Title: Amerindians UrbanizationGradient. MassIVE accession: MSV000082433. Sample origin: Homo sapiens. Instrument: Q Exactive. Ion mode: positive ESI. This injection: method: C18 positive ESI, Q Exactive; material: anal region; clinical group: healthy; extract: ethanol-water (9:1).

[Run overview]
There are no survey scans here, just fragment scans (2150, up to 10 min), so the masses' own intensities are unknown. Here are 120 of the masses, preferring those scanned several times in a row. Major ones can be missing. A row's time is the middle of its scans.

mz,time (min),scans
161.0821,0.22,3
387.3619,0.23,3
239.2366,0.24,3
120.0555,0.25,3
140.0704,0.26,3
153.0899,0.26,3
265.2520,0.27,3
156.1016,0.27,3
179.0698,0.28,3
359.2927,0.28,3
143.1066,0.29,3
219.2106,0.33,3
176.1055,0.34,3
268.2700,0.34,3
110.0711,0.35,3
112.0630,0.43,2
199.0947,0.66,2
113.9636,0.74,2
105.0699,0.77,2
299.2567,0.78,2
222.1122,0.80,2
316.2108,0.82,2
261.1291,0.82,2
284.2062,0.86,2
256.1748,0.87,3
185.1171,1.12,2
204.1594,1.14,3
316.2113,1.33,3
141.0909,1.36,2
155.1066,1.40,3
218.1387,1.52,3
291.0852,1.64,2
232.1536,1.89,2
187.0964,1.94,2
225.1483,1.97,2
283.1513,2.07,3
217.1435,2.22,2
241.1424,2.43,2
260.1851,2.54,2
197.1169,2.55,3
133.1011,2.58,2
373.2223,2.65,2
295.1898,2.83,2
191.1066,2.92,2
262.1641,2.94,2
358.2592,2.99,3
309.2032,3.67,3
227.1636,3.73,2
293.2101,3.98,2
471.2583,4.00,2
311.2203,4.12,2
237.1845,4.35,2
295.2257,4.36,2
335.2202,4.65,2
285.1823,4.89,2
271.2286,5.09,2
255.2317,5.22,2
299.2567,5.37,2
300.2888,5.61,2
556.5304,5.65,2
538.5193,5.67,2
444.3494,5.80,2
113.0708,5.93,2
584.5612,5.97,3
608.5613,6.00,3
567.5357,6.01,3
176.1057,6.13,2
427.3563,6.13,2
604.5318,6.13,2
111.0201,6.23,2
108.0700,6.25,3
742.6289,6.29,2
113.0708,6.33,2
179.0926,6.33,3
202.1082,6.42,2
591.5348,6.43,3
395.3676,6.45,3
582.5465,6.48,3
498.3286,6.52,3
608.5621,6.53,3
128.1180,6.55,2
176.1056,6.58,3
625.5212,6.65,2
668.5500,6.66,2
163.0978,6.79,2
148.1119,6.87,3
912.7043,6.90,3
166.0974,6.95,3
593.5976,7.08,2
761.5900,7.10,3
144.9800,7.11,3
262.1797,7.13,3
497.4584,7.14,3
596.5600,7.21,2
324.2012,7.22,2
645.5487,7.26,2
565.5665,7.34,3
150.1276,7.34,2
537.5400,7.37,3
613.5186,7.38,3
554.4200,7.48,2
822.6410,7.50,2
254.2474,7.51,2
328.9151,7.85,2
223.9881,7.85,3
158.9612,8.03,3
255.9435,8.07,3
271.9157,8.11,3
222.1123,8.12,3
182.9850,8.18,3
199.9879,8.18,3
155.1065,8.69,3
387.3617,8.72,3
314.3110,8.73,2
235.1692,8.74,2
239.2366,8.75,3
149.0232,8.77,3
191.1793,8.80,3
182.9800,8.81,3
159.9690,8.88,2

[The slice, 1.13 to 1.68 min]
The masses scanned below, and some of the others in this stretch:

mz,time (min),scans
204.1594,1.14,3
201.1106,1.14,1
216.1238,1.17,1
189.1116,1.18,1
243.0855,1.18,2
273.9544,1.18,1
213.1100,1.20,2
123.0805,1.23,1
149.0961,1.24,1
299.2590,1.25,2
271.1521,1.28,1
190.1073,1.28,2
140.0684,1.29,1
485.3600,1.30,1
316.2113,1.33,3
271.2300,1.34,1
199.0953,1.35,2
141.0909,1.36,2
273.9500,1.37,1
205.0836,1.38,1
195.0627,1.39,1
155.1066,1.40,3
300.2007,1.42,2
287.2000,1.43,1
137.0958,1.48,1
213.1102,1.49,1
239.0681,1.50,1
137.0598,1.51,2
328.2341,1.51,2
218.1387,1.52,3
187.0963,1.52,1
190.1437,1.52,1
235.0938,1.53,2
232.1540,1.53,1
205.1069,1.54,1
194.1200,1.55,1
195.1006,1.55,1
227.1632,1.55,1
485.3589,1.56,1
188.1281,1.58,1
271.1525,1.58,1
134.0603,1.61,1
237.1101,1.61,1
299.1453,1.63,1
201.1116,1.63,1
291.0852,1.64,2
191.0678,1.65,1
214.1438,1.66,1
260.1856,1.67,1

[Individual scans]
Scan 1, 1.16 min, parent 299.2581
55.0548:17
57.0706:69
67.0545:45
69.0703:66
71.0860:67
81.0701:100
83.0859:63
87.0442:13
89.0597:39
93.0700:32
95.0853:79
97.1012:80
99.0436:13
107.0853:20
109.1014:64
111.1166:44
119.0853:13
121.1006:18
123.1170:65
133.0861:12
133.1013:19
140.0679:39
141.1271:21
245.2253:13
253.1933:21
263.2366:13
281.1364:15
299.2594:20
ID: C18H35O3+; most likely C18H34O3 as [M+H]+. No structure assigned. Class: Fatty Acyls.
Candidates for C18H34O3 [M+H]+, with the chance of each:
9-Oxooctadecanoic acid, CCCCCCCCCC(=O)CCCCCCCC(=O)O 46%
10-Oxooctadecanoic acid, CCCCCCCCC(=O)CCCCCCCCC(=O)O 5%
FA 18:1+1O, CCCCCCCCC1OC1CCCCCCCC(=O)O 4%
other 45%
Peak assignments:
55.0548 C4H7+
57.0706 C4H9+
67.0545 C5H7+
69.0703 C5H9+
71.0860 C5H11+
81.0701 C6H9+
83.0859 C6H11+
87.0442 C4H7O2+
93.0700 C7H9+
95.0853 C7H11+
97.1012 C7H13+
99.0436 C5H7O2+
107.0853 C8H11+
109.1014 C8H13+
111.1166 C8H15+
119.0853 C9H11+
123.1170 C9H15+
141.1271 C9H17O+
245.2253 C18H29+
263.2366 C18H31O+
299.2594 C18H35O3+ (precursor)

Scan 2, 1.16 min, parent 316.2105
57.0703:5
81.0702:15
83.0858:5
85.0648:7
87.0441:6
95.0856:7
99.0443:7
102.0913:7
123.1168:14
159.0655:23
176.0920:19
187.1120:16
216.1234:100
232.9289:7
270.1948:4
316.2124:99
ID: Tentatively COC(=O)CCC(=O)OCCN1C(C)(C)CC(O)CC1(C)C (C16H29NO5, [M+H]+).
Candidates for C16H29NO5 [M+H]+, with the chance of each:
COC(=O)CCC(=O)OCCN1C(C)(C)CC(O)CC1(C)C 63%
C=C(CC(=O)OC)OOCCN1C(C)(C)CC(O)CC1(C)C 6%
COC(=O)CCC(=O)OCCN1C(C)(C)CCC(O)C1(C)C 3%
other 28%
Peak assignments:
57.0703 C4H9+
81.0702 C6H9+
83.0858 C6H11+
85.0648 C5H9O+
87.0441 C4H7O2+
95.0856 C7H11+
99.0443 C5H7O2+
102.0913 C5H12NO+
123.1168 C9H15+
159.0655 C7H11O4+
176.0920 C7H14NO4+
187.1120 C13H15O+
216.1234 C10H18NO4+
316.2124 C16H30NO5+ (precursor)

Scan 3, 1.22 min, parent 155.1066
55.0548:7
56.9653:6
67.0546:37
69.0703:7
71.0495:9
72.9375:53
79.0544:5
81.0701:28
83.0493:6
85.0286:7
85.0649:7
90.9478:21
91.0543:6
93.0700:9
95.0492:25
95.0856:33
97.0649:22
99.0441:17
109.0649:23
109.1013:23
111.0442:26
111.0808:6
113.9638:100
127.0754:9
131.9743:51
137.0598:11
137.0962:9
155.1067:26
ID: C9H15O2+; most likely C9H14O2 as [M+H]+. No structure assigned.

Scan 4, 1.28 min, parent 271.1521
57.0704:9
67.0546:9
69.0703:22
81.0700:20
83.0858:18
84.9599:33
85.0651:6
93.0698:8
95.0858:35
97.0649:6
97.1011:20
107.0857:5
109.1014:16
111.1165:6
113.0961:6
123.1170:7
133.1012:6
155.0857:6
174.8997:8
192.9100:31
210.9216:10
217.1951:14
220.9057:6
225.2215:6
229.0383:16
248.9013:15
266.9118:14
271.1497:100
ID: Tentative composition C12H24NaO5+. This scan alone may not settle the call.
Peak assignments:
57.0704 C4H9+
67.0546 C5H7+
69.0703 C5H9+
81.0700 C6H9+
83.0858 C6H11+
85.0651 C5H9O+
93.0698 C7H9+
95.0858 C7H11+
97.0649 C6H9O+
97.1011 C7H13+
107.0857 C8H11+
109.1014 C8H13+
111.1165 C8H15+
113.0961 C7H13O+
123.1170 C9H15+
271.1497 C12H24NaO5+ (precursor)

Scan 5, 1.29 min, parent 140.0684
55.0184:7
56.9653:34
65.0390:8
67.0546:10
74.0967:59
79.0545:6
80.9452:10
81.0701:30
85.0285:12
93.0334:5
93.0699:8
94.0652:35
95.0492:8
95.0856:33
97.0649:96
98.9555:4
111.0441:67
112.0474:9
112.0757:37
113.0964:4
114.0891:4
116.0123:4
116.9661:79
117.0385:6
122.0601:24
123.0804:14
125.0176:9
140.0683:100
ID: Tentative composition C5H11NNaO2+. This spectrum alone may not be enough to confirm it. Much of the strong signal is not assigned to this ion.

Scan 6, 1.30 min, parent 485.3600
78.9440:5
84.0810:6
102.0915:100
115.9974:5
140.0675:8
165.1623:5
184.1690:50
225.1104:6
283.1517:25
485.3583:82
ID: Tentatively CC1(C)CC(OC(=O)CCC(=O)OC2CC(C)(C)N(CCO)C(C)(C)C2)CC(C)(C)N1CCO or a related isomer (C26H48N2O6, [M+H]+).
Candidates for C26H48N2O6 [M+H]+, with the chance of each:
CC1(C)CC(OC(=O)CCC(=O)OC2CC(C)(C)N(CCO)C(C)(C)C2)CC(C)(C)N1CCO 39%
CCON1C(C)(C)CC(OC(=O)CCC(=O)OC2CC(C)(C)N(OCC)C(C)(C)C2)CC1(C)C 6%
other 55%
Peak assignments:
84.0810 C5H10N+
102.0915 C5H12NO+
115.9974 C3H2NO4+
184.1690 C11H22NO+
485.3583 C26H49N2O6+ (precursor)

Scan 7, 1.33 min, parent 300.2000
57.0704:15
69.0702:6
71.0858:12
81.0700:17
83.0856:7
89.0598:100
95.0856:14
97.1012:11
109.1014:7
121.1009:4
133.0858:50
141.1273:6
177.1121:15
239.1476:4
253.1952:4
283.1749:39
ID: [M+NH4]+ of C12H26O7, probably Hexaethylene glycol, OCCOCCOCCOCCOCCOCCO.
Candidates for C12H26O7 [M+NH4]+, with the chance of each:
Hexaethylene glycol, OCCOCCOCCOCCOCCOCCO 89%
other 11%
Peak assignments:
57.0704 C4H9+
69.0702 C5H9+
71.0858 C5H11+
81.0700 C6H9+
83.0856 C6H11+
89.0598 C4H9O2+ (piece *CCOCCO)
95.0856 C7H11+
97.1012 C7H13+
109.1014 C8H13+
141.1273 C9H17O+
239.1476 C10H23O6+ (piece *OCCOCCOCCOCCOCCO)
283.1749 C12H27O7+

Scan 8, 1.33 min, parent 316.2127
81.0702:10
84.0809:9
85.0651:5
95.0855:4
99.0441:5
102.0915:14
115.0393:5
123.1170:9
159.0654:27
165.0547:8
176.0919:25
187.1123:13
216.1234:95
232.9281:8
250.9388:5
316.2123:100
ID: Tentatively COC(=O)CCC(=O)OCCN1C(C)(C)CC(O)CC1(C)C (C16H29NO5, [M+H]+).
Candidates for C16H29NO5 [M+H]+, with the chance of each:
COC(=O)CCC(=O)OCCN1C(C)(C)CC(O)CC1(C)C 62%
C=C(CC(=O)OC)OOCCN1C(C)(C)CC(O)CC1(C)C 6%
COC(=O)CCC(=O)OCCN1C(C)(C)CCC(O)C1(C)C 3%
other 29%
Peak assignments:
81.0702 C6H9+
84.0809 C5H10N+
85.0651 C5H9O+
95.0855 C7H11+
99.0441 C5H7O2+
102.0915 C5H12NO+
115.0393 C5H7O3+
123.1170 C9H15+
159.0654 C7H11O4+
165.0547 C9H9O3+
176.0919 C7H14NO4+
187.1123 C13H15O+
216.1234 C10H18NO4+
316.2123 C16H30NO5+ (precursor)

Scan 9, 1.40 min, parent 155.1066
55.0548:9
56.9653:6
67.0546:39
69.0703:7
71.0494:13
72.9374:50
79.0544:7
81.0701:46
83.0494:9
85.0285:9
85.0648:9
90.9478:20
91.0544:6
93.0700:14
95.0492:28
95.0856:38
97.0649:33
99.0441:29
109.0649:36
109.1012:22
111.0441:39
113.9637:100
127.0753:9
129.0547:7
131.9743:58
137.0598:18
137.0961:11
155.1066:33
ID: C9H15O2+; most likely C9H14O2 as [M+H]+. No structure assigned.
Peak assignments:
55.0548 C4H7+
67.0546 C5H7+
69.0703 C5H9+
71.0494 C4H7O+
79.0544 C6H7+
81.0701 C6H9+
83.0494 C5H7O+
85.0285 C4H5O2+
85.0648 C5H9O+
91.0544 C7H7+
93.0700 C7H9+
95.0492 C6H7O+
95.0856 C7H11+
97.0649 C6H9O+
99.0441 C5H7O2+
109.0649 C7H9O+
109.1012 C8H13+
111.0441 C6H7O2+
127.0753 C7H11O2+
137.0961 C9H13O+
155.1066 C9H15O2+ (precursor)

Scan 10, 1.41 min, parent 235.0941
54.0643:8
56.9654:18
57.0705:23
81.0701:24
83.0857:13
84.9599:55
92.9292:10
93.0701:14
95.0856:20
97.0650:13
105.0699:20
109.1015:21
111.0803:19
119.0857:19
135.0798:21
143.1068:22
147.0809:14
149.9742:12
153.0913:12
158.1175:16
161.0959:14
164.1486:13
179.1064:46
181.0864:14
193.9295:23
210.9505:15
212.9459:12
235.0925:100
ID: C11H16NaO4+; most likely C11H16O4 as [M+Na]+. No structure assigned. This scan alone may not settle the call.
Peak assignments:
57.0705 C4H9+
81.0701 C6H9+
83.0857 C6H11+
93.0701 C7H9+
95.0856 C7H11+
97.0650 C6H9O+
105.0699 C8H9+
109.1015 C8H13+
111.0803 C7H11O+
119.0857 C9H11+
135.0798 C9H11O+
143.1068 C8H15O2+
147.0809 C10H11O+
153.0913 C9H13O2+
161.0959 C11H13O+
181.0864 C10H13O3+
235.0925 C11H16NaO4+ (precursor)

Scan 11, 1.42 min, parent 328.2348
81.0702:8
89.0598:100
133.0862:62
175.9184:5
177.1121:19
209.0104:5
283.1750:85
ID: Tentatively CCOCCOCCOCCOCCOCCOCCO (C14H30O7, [M+NH4]+). Class: Organooxygen compounds.
Candidates for C14H30O7 [M+NH4]+, with the chance of each:
CCOCCOCCOCCOCCOCCOCCO 63%
other 37%
Peak assignments:
81.0702 C6H9+
89.0598 C4H9O2+
177.1121 C8H17O4+
283.1750 C12H27O7+

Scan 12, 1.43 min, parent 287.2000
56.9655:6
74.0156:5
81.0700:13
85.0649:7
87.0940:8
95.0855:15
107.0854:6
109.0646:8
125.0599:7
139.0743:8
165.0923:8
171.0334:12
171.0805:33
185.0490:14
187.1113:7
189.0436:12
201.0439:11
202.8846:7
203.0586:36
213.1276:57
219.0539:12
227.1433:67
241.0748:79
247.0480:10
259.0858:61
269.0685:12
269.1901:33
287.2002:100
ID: C19H27O2+; most likely C19H26O2 as [M+H]+. No structure assigned.

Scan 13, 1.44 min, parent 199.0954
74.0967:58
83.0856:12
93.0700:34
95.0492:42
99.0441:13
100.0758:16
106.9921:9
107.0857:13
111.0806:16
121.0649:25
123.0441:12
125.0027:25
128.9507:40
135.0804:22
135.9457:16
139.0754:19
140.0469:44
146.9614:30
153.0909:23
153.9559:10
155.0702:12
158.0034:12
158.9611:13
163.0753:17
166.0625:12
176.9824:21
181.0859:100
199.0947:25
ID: Ion formula C10H15O4+; adduct and structure open. This scan alone may not settle the call.
Peak assignments:
83.0856 C6H11+
93.0700 C7H9+
95.0492 C6H7O+
99.0441 C5H7O2+
107.0857 C8H11+
111.0806 C7H11O+
121.0649 C8H9O+
123.0441 C7H7O2+
135.0804 C9H11O+
139.0754 C8H11O2+
140.0469 C7H8O3+•
153.0909 C9H13O2+
155.0702 C8H11O3+
163.0753 C10H11O2+
166.0625 C9H10O3+•
181.0859 C10H13O3+
199.0947 C10H15O4+ (precursor)

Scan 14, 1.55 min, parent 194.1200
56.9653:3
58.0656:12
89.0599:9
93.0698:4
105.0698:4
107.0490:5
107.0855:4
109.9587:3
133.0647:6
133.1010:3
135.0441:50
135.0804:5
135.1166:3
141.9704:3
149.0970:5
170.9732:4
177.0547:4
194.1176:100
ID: Fragments with one fitting formula: 149.0970 C10H13O+, 89.0599 C4H9O2+, 58.0656 C3H8N+. Often a marker: 89.0599 (polyethylene glycol unit); isomers are possible.

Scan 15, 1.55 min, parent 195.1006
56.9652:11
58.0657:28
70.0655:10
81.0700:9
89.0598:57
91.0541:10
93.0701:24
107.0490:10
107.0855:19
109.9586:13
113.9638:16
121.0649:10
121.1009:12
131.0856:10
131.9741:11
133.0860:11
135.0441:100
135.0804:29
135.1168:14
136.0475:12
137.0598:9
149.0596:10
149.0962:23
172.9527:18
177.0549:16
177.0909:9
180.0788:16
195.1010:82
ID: Losses from the precursor: CH2O2 to 149.0962, C2H6O to 149.0596, C2H4O2 to 135.0804. Fragments with one fitting formula: 135.1168 C10H15+, 131.0856 C10H11+, 107.0855 C8H11+, 93.0701 C7H9+, 91.0541 C7H7+, 89.0598 C4H9O2+, 81.0700 C6H9+, 70.0655 C4H8N+, 58.0657 C3H8N+. Often a marker: 89.0598 (polyethylene glycol unit); isomers are possible.

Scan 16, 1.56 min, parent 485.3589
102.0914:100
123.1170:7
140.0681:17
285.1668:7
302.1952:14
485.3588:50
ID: [M+H]+ of C26H48N2O6, probably CC1(C)CC(OC(=O)CCC(=O)OC2CC(C)(C)N(CCO)C(C)(C)C2)CC(C)(C)N1CCO. Class: Piperidines.
Candidates for C26H48N2O6 [M+H]+, with the chance of each:
CC1(C)CC(OC(=O)CCC(=O)OC2CC(C)(C)N(CCO)C(C)(C)C2)CC(C)(C)N1CCO 71%
CCON1C(C)(C)CC(OC(=O)CCC(=O)OC2CC(C)(C)N(OCC)C(C)(C)C2)CC1(C)C 4%
other 25%
Peak assignments:
102.0914 C5H12NO+
123.1170 C9H15+
302.1952 C15H28NO5+ (piece *OC(=O)CCC(=O)OC1CC(C)(C)N(CCO)C(C)(C)C1)
485.3588 C26H49N2O6+ (precursor)

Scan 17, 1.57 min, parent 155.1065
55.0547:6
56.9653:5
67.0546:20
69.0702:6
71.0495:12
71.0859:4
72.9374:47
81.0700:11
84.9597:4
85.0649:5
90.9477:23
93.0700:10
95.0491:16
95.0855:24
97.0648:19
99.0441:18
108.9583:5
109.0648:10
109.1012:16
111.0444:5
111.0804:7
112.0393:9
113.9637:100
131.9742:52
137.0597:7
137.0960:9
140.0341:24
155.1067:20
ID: Tentative composition C9H15O2+. Possibly formed in the source. Much of the strong signal is not assigned to this ion.

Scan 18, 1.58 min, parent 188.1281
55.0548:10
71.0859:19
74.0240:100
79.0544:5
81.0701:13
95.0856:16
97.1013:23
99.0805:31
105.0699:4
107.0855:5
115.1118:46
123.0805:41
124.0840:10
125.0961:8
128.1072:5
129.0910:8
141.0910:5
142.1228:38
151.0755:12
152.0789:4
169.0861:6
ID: Tentatively 2-amino-4-oxononanoic acid, CCCCCC(=O)CC(N)C(=O)O (C9H17NO3, [M+H]+).
Candidates for C9H17NO3 [M+H]+, with the chance of each:
2-amino-4-oxononanoic acid, CCCCCC(=O)CC(N)C(=O)O 69%
other 31%
Peak assignments:
55.0548 C4H7+
71.0859 C5H11+
74.0240 C2H4NO2+
79.0544 C6H7+
81.0701 C6H9+
95.0856 C7H11+
97.1013 C7H13+
99.0805 C6H11O+
105.0699 C8H9+
107.0855 C8H11+
115.1118 C7H15O+
123.0805 C8H11O+
125.0961 C8H13O+
128.1072 C7H14NO+
129.0910 C7H13O2+
141.0910 C8H13O2+
142.1228 C8H16NO+

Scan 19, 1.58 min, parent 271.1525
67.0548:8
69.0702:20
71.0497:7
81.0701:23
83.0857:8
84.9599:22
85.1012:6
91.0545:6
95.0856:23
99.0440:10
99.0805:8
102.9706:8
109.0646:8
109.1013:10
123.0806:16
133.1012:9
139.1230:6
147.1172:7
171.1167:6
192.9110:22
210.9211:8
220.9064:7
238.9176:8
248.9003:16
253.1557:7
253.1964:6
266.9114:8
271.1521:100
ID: C14H23O5+; most likely C14H22O5 as [M+H]+. No structure assigned. This scan alone may not settle the call.
Peak assignments:
67.0548 C5H7+
69.0702 C5H9+
71.0497 C4H7O+
81.0701 C6H9+
83.0857 C6H11+
85.1012 C6H13+
91.0545 C7H7+
95.0856 C7H11+
99.0440 C5H7O2+
99.0805 C6H11O+
109.0646 C7H9O+
109.1013 C8H13+
123.0806 C8H11O+
147.1172 C11H15+
171.1167 C13H15+
271.1521 C14H23O5+ (precursor)

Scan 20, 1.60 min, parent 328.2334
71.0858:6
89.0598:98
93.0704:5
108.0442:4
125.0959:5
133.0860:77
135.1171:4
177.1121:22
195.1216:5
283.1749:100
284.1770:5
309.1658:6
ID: Tentatively CCOCCOCCOCCOCCOCCOCCO (C14H30O7, [M+NH4]+). Class: Organooxygen compounds.
Candidates for C14H30O7 [M+NH4]+, with the chance of each:
CCOCCOCCOCCOCCOCCOCCO 62%
other 38%
Peak assignments:
71.0858 C5H11+
89.0598 C4H9O2+
93.0704 C7H9+
125.0959 C8H13O+
135.1171 C10H15+
177.1121 C8H17O4+
195.1216 C8H19O5+
283.1749 C12H27O7+

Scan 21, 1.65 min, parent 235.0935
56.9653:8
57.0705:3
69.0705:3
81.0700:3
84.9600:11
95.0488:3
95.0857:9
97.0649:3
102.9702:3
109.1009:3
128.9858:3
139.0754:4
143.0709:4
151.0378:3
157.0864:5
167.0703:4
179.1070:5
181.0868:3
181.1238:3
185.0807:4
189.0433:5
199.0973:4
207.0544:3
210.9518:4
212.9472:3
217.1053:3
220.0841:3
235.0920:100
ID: Fragments with one fitting formula: 157.0864 C8H13O3+, 143.0709 C7H11O3+, 109.1009 C8H13+, 95.0857 C7H11+, 81.0700 C6H9+, 69.0705 C5H9+, 57.0705 C4H9+.

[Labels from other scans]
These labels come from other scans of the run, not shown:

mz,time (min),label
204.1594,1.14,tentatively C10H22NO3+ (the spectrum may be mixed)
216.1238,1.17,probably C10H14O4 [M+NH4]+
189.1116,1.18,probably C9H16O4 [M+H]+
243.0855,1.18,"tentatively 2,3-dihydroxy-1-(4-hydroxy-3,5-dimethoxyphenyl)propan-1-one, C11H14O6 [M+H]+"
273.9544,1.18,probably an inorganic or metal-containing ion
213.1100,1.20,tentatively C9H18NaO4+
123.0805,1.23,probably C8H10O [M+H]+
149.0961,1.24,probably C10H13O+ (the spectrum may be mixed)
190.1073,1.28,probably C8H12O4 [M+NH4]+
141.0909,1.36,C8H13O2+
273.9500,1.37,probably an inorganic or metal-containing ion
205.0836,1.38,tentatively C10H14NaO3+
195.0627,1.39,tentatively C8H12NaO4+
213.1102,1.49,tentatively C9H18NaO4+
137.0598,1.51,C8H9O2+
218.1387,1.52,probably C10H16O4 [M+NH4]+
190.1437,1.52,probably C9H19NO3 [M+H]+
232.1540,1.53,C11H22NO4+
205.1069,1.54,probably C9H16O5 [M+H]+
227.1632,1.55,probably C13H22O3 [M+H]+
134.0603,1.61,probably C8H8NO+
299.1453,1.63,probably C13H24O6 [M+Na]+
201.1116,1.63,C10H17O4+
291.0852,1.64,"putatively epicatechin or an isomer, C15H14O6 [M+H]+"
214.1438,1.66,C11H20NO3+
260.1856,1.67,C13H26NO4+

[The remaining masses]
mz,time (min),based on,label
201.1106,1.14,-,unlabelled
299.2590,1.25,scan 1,probably C18H34O3 [M+H]+
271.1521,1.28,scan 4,tentatively C12H24NaO5+
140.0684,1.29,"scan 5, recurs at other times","tentatively C5H11NNaO2+ (the spectrum may be mixed) (perhaps background, or a peak's tail)"
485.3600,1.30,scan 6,"tentatively CC1(C)CC(OC(=O)CCC(=O)OC2CC(C)(C)N(CCO)C(C)(C)C2)CC(C)(C)N1CCO or an isomer, C26H48N2O6 [M+H]+, usually a lab contaminant"
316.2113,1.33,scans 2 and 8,"tentatively COC(=O)CCC(=O)OCCN1C(C)(C)CC(O)CC1(C)C, C16H29NO5 [M+H]+, usually a lab contaminant"
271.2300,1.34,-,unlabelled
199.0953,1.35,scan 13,probably C10H15O4+
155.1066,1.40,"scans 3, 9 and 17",probably C9H14O2 [M+H]+
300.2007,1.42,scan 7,"likely Hexaethylene glycol, C12H26O7 [M+NH4]+, usually a lab contaminant"
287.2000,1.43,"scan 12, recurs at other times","probably C19H26O2 [M+H]+ (perhaps background, or a peak's tail)"
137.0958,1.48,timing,probably [M+H-H2O]+ of the molecule that gives 155.1066 (C9H14O2)
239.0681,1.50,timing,probably [M+K]+ of the molecule that gives 218.1387 (C10H16O4)
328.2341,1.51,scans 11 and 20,"tentatively CCOCCOCCOCCOCCOCCOCCO, C14H30O7 [M+NH4]+, usually a lab contaminant"
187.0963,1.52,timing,probably [M+H-H2O]+ of the molecule that gives 205.1069 (C9H16O5)
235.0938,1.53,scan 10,probably C11H16O4 [M+Na]+
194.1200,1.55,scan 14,unlabelled
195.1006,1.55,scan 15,unlabelled
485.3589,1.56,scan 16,"likely CC1(C)CC(OC(=O)CCC(=O)OC2CC(C)(C)N(CCO)C(C)(C)C2)CC(C)(C)N1CCO, C26H48N2O6 [M+H]+, usually a lab contaminant"
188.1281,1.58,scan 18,"tentatively 2-amino-4-oxononanoic acid, C9H17NO3 [M+H]+"
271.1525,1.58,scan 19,probably C14H22O5 [M+H]+
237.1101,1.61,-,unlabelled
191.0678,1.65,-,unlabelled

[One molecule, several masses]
- At 1.40 min, 2 masses probably come from one molecule, C9H14O2: 155.1066 [M+H]+ and 137.0958 [M+H-H2O]+.
- At 1.52 min, 2 masses probably come from one molecule, C10H16O4: 218.1387 [M+NH4]+ and 239.0681 [M+K]+.
- At 1.54 min, 2 masses probably come from one molecule, C9H16O5: 205.1069 [M+H]+ and 187.0963 [M+H-H2O]+.